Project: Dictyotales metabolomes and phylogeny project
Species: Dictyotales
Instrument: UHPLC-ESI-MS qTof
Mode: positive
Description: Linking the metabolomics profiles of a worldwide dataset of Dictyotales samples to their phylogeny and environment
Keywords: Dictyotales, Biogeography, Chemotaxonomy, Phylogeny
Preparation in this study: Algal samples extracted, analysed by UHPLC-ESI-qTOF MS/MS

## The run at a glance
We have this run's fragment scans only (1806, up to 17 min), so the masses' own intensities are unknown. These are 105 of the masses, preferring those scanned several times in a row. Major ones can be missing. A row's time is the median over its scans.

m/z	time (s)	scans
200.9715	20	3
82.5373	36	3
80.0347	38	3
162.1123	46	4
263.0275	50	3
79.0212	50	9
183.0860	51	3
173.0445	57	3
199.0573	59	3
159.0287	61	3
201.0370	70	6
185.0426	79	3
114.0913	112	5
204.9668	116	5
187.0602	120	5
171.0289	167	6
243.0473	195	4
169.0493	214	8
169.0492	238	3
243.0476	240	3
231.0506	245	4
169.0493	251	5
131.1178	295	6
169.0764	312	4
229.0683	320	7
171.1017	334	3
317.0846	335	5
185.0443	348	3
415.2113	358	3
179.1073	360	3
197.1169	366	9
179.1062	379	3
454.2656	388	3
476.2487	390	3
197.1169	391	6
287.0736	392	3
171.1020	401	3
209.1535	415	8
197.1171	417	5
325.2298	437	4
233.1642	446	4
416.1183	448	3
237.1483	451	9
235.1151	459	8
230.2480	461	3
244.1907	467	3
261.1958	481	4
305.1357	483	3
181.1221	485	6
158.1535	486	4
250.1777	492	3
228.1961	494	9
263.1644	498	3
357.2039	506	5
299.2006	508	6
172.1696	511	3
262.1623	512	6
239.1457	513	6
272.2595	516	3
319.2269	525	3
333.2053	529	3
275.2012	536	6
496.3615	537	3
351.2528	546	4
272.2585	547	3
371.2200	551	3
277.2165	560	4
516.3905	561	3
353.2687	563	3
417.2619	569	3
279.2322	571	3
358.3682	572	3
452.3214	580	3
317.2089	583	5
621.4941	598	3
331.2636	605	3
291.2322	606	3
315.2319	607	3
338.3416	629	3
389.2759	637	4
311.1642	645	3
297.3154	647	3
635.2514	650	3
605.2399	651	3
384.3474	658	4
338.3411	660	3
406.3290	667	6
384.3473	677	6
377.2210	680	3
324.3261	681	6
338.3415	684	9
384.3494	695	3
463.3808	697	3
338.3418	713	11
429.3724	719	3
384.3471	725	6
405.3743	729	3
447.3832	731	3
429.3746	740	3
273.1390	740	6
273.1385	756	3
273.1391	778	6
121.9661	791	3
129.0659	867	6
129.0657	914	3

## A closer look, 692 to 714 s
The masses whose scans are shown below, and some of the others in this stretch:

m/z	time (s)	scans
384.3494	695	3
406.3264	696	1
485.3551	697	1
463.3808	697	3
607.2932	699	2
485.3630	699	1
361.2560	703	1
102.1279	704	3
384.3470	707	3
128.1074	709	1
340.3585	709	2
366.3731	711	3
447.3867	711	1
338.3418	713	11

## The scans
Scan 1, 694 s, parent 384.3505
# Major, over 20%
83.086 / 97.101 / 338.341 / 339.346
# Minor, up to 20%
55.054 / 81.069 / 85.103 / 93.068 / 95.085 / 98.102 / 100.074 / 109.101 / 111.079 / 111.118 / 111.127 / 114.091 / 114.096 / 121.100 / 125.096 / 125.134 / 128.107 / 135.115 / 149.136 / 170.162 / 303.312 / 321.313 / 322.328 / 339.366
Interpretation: By mass alone: 111.118 C8H15+, 109.101 C8H13+, 97.101 C7H13+, 95.085 C7H11+, 83.086 C6H11+, 81.069 C6H9+, 55.054 C4H7+. No formula scored well. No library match.

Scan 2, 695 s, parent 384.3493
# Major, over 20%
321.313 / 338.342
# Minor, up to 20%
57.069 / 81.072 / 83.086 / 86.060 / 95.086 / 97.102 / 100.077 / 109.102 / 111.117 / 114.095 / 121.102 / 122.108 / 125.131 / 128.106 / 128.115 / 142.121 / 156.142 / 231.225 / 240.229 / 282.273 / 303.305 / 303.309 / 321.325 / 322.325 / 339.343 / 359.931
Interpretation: Composition C23H46NO3+; not identified further. This scan alone may not settle the call.
Peak assignments: 338.342 C22H44NO+ (CH2O2 lost); 321.313 C22H41O+ (CH5NO2 lost); 303.305 C22H39+; 128.106 C7H14NO+; 125.131 C9H17+; 121.102 C9H13+; 111.117 C8H15+; 97.102 C7H13+; 95.086 C7H11+; 86.060 C4H8NO+; 83.086 C6H11+; 57.069 C4H9+

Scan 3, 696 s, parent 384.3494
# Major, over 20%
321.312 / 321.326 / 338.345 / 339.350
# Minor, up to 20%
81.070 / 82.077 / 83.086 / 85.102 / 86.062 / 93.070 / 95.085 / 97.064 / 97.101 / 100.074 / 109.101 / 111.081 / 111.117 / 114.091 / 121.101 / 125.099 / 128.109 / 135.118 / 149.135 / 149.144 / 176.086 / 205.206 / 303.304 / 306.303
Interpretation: C23H46NO3+; most likely C23H45NO3 as [M+H]+. No structure assigned.

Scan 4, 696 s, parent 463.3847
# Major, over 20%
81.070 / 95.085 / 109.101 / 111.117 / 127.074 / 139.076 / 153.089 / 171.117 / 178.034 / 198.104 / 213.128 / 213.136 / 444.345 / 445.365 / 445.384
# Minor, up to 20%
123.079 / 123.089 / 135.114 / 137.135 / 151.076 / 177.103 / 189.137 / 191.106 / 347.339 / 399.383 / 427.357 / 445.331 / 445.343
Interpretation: By mass alone: 171.117 C13H15+, 111.117 C8H15+, 109.101 C8H13+, 95.085 C7H11+, 81.070 C6H9+. No formula scored well. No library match.

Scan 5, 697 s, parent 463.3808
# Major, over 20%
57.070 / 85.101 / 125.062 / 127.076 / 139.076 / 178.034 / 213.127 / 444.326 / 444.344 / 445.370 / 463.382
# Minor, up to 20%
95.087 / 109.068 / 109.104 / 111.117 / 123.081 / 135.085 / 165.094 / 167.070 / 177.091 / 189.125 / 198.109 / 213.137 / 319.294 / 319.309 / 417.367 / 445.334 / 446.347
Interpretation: Precursor loses H2O to 445.370. By mass alone: 127.076 C7H11O2+, 123.081 C8H11O+, 111.117 C8H15+, 85.101 C6H13+, 57.070 C4H9+. No formula scored well. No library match.

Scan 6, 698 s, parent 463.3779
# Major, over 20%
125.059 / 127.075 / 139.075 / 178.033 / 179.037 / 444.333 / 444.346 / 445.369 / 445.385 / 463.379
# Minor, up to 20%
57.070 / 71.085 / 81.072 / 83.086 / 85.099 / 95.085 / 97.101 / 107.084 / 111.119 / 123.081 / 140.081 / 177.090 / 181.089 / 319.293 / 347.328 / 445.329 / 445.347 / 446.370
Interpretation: Tentative composition C29H51O4+.
Peak assignments: 463.379 C29H51O4+ precursor; 445.369 C29H49O3+ (H2O lost); 177.090 C11H13O2+; 139.075 C8H11O2+; 127.075 C7H11O2+; 125.059 C7H9O2+; 123.081 C8H11O+; 97.101 C7H13+; 95.085 C7H11+; 83.086 C6H11+; 71.085 C5H11+; 57.070 C4H9+
Candidates for C29H50O4 [M+H]+, with the chance of each: Alpha-Tocospiro A, CC(=O)C1(O)C(C)=C(C)C(=O)C12CCC(C)(CCCC(C)CCCC(C)CCCC(C)C)O2 0.14; not listed 0.86

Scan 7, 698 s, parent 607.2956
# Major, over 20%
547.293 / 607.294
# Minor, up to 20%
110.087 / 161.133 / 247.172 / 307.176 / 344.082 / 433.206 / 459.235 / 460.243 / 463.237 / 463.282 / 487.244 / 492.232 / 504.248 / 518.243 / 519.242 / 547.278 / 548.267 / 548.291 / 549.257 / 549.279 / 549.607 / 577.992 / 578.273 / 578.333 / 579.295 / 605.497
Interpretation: Precursor loses C2H4O2 to 547.278. By mass alone: 161.133 C12H17+. No formula scored well. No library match.

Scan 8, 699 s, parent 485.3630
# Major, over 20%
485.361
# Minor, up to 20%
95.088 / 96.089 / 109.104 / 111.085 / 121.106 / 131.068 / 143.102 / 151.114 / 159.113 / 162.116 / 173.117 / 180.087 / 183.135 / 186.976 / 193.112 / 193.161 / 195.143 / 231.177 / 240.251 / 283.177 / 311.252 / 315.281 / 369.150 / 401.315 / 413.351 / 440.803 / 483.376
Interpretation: No formula scored well. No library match.

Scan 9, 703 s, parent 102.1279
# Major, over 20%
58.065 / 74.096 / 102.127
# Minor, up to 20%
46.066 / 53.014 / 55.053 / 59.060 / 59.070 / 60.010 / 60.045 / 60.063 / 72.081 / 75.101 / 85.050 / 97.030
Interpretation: Likely Triethylamine, CCN(CC)CC (C6H15N, [M+H]+). Class: Organonitrogen compounds.
Peak assignments: 102.127 C6H16N+ precursor; 74.096 C4H12N+ (C2H4 lost); 72.081 C4H10N+ (C2H6 lost); 58.065 C3H8N+ (C3H8 lost); 46.066 C2H8N+ (C4H8 lost)
Candidates for C6H15N [M+H]+, with the chance of each: Triethylamine, CCN(CC)CC 0.82; not listed 0.18

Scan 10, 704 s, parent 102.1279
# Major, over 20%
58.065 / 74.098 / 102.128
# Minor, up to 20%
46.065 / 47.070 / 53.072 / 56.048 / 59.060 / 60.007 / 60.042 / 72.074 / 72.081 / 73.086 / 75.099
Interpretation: Tentative composition C6H16N+. This spectrum alone may not be enough to confirm it.
Peak assignments: 102.128 C6H16N+ precursor; 72.081 C4H10N+ (C2H6 lost); 58.065 C3H8N+ (C3H8 lost); 46.065 C2H8N+ (C4H8 lost)
Candidates for C6H15N [M+H]+, with the chance of each: Triethylamine, CCN(CC)CC 0.52; not listed 0.48

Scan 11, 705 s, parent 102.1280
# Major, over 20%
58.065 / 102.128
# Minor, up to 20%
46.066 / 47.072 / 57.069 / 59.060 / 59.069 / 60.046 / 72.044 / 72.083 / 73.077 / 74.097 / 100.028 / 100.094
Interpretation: Likely Triethylamine, CCN(CC)CC (C6H15N, [M+H]+). Class: Organonitrogen compounds.
Peak assignments: 102.128 C6H16N+ precursor; 74.097 C4H12N+ (C2H4 lost); 58.065 C3H8N+ (C3H8 lost); 46.066 C2H8N+ (C4H8 lost)
Candidates for C6H15N [M+H]+, with the chance of each: Triethylamine, CCN(CC)CC 0.82; not listed 0.18

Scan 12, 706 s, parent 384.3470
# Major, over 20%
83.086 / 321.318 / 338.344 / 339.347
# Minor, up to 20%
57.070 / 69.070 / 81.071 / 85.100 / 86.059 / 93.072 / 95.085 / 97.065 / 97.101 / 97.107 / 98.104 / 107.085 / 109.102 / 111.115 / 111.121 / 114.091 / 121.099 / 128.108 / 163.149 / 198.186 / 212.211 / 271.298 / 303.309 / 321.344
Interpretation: C23H46NO3+; most likely C23H45NO3 as [M+H]+. No structure assigned.
Peak assignments: 338.344 C22H44NO+ (CH2O2 lost); 271.298 C18H39O+; 198.186 C12H24NO+; 163.149 C12H19+; 114.091 C6H12NO+; 109.102 C8H13+; 107.085 C8H11+; 97.101 C7H13+; 97.065 C6H9O+; 95.085 C7H11+; 86.059 C4H8NO+; 85.100 C6H13+; 83.086 C6H11+; 81.071 C6H9+; 69.070 C5H9+; 57.070 C4H9+
Candidates for C23H45NO3 [M+H]+, with the chance of each: 23-amino-23-oxotricosanoic acid, NC(=O)CCCCCCCCCCCCCCCCCCCCCC(=O)O 0.16; not listed 0.84

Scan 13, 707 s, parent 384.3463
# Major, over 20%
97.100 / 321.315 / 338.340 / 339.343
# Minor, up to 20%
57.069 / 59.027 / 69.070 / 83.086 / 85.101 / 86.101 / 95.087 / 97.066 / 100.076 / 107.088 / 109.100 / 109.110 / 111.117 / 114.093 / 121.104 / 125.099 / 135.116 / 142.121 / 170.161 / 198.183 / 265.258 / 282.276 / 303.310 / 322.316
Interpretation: Composition C23H46NO3+; not identified further.
Peak assignments: 338.340 C22H44NO+ (CH2O2 lost); 321.315 C22H41O+ (CH5NO2 lost); 135.116 C10H15+; 111.117 C8H15+; 100.076 C5H10NO+; 97.100 C7H13+; 97.066 C6H9O+; 85.101 C6H13+; 83.086 C6H11+; 69.070 C5H9+; 57.069 C4H9+

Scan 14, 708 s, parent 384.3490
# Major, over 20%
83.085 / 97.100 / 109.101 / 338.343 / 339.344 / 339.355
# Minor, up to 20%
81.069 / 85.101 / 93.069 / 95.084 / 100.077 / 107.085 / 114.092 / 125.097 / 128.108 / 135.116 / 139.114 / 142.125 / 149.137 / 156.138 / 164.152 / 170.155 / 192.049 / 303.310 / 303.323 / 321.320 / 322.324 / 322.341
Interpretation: Composition C23H46NO3+; not identified further. This scan alone may not settle the call.
Peak assignments: 338.343 C22H44NO+ (CH2O2 lost); 156.138 C9H18NO+; 135.116 C10H15+; 128.108 C7H14NO+; 125.097 C8H13O+; 114.092 C6H12NO+; 109.101 C8H13+; 107.085 C8H11+; 97.100 C7H13+; 93.069 C7H9+; 85.101 C6H13+; 83.085 C6H11+; 81.069 C6H9+

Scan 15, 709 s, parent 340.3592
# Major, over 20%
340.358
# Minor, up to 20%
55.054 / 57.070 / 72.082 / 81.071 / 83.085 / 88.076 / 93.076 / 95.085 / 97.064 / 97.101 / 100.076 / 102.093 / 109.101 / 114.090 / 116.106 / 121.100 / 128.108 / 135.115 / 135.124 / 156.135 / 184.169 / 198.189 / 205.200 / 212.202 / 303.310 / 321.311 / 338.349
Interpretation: Composition C22H46NO+; not identified further. This scan alone may not settle the call.

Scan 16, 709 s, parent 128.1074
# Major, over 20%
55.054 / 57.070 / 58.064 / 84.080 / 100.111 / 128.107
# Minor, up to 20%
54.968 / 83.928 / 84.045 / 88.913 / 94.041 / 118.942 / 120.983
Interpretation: Tentative composition C7H14NO+. May be an in-source fragment.
Peak assignments: 128.107 C7H14NO+ precursor; 100.111 C6H14N+ (CO lost); 84.080 C5H10N+ (C2H4O lost); 58.064 C3H8N+ (C4H6O lost); 57.070 C4H9+ (C3H5NO lost); 55.054 C4H7+ (C3H7NO lost)

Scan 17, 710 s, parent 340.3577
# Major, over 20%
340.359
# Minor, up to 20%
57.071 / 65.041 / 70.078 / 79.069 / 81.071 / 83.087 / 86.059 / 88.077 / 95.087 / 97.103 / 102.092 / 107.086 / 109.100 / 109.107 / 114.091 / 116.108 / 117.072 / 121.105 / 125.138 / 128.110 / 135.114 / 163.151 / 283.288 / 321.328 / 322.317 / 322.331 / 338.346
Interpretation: Composition C22H46NO+; not identified further. This scan alone may not settle the call.

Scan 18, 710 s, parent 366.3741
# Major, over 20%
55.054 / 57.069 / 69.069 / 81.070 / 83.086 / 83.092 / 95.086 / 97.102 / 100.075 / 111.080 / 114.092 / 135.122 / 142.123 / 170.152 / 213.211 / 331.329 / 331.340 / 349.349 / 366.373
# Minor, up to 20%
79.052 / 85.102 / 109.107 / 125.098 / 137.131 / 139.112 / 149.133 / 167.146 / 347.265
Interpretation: A weak lead: FA 24:1 amide, C24H47NO, [M+H]+.
Peak assignments: 366.373 C24H48NO+ precursor; 349.349 C24H45O+ (NH3 lost); 149.133 C11H17+; 142.123 C8H16NO+; 139.112 C9H15O+; 114.092 C6H12NO+; 111.080 C7H11O+; 100.075 C5H10NO+; 97.102 C7H13+; 95.086 C7H11+; 83.086 C6H11+; 81.070 C6H9+; 69.069 C5H9+; 57.069 C4H9+; 55.054 C4H7+

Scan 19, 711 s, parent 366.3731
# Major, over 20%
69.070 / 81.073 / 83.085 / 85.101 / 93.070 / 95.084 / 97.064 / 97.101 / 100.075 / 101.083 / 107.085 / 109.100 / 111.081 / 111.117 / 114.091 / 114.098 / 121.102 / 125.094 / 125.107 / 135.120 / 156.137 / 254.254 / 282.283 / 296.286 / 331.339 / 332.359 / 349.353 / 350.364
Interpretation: A weak lead: FA 24:1 amide, C24H47NO, [M+H]+.
Peak assignments: 156.137 C9H18NO+; 121.102 C9H13+; 114.091 C6H12NO+; 111.117 C8H15+; 111.081 C7H11O+; 107.085 C8H11+; 100.075 C5H10NO+; 97.101 C7H13+; 97.064 C6H9O+; 93.070 C7H9+; 85.101 C6H13+; 83.085 C6H11+; 69.070 C5H9+

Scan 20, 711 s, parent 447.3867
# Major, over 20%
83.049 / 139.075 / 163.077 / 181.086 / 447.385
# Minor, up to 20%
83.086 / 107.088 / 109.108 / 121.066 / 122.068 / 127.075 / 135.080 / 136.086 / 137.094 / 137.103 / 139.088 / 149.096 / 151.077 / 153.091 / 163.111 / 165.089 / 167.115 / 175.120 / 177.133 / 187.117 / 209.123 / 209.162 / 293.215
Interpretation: By mass alone: 136.086 C7H10N3+, 121.066 C8H9O+, 83.086 C6H11+. No formula scored well. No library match.

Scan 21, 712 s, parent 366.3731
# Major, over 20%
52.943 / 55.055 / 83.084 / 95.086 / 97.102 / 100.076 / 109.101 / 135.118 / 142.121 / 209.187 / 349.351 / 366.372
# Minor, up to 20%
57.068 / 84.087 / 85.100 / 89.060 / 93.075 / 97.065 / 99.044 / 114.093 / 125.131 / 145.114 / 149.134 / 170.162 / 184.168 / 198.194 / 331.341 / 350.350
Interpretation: Likely the lipid FA 24:1 amide (C24H47NO, [M+H]+).

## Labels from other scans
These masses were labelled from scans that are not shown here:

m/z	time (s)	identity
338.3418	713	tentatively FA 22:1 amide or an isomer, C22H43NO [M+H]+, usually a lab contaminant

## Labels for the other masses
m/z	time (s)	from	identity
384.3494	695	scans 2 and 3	probably C23H45NO3 [M+H]+
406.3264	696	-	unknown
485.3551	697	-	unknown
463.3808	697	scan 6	tentatively C29H51O4+
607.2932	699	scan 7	unknown
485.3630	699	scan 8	unknown
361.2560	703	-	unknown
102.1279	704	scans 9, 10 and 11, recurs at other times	likely Triethylamine, C6H15N [M+H]+, usually a lab contaminant (perhaps background, or a peak's tail)
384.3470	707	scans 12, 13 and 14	probably C23H45NO3 [M+H]+
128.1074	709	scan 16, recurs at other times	tentatively C7H14NO+ (perhaps background, or a peak's tail)
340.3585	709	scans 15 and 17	probably C22H46NO+
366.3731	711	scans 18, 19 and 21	likely FA 24:1 amide, C24H47NO [M+H]+, usually a lab contaminant
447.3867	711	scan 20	unknown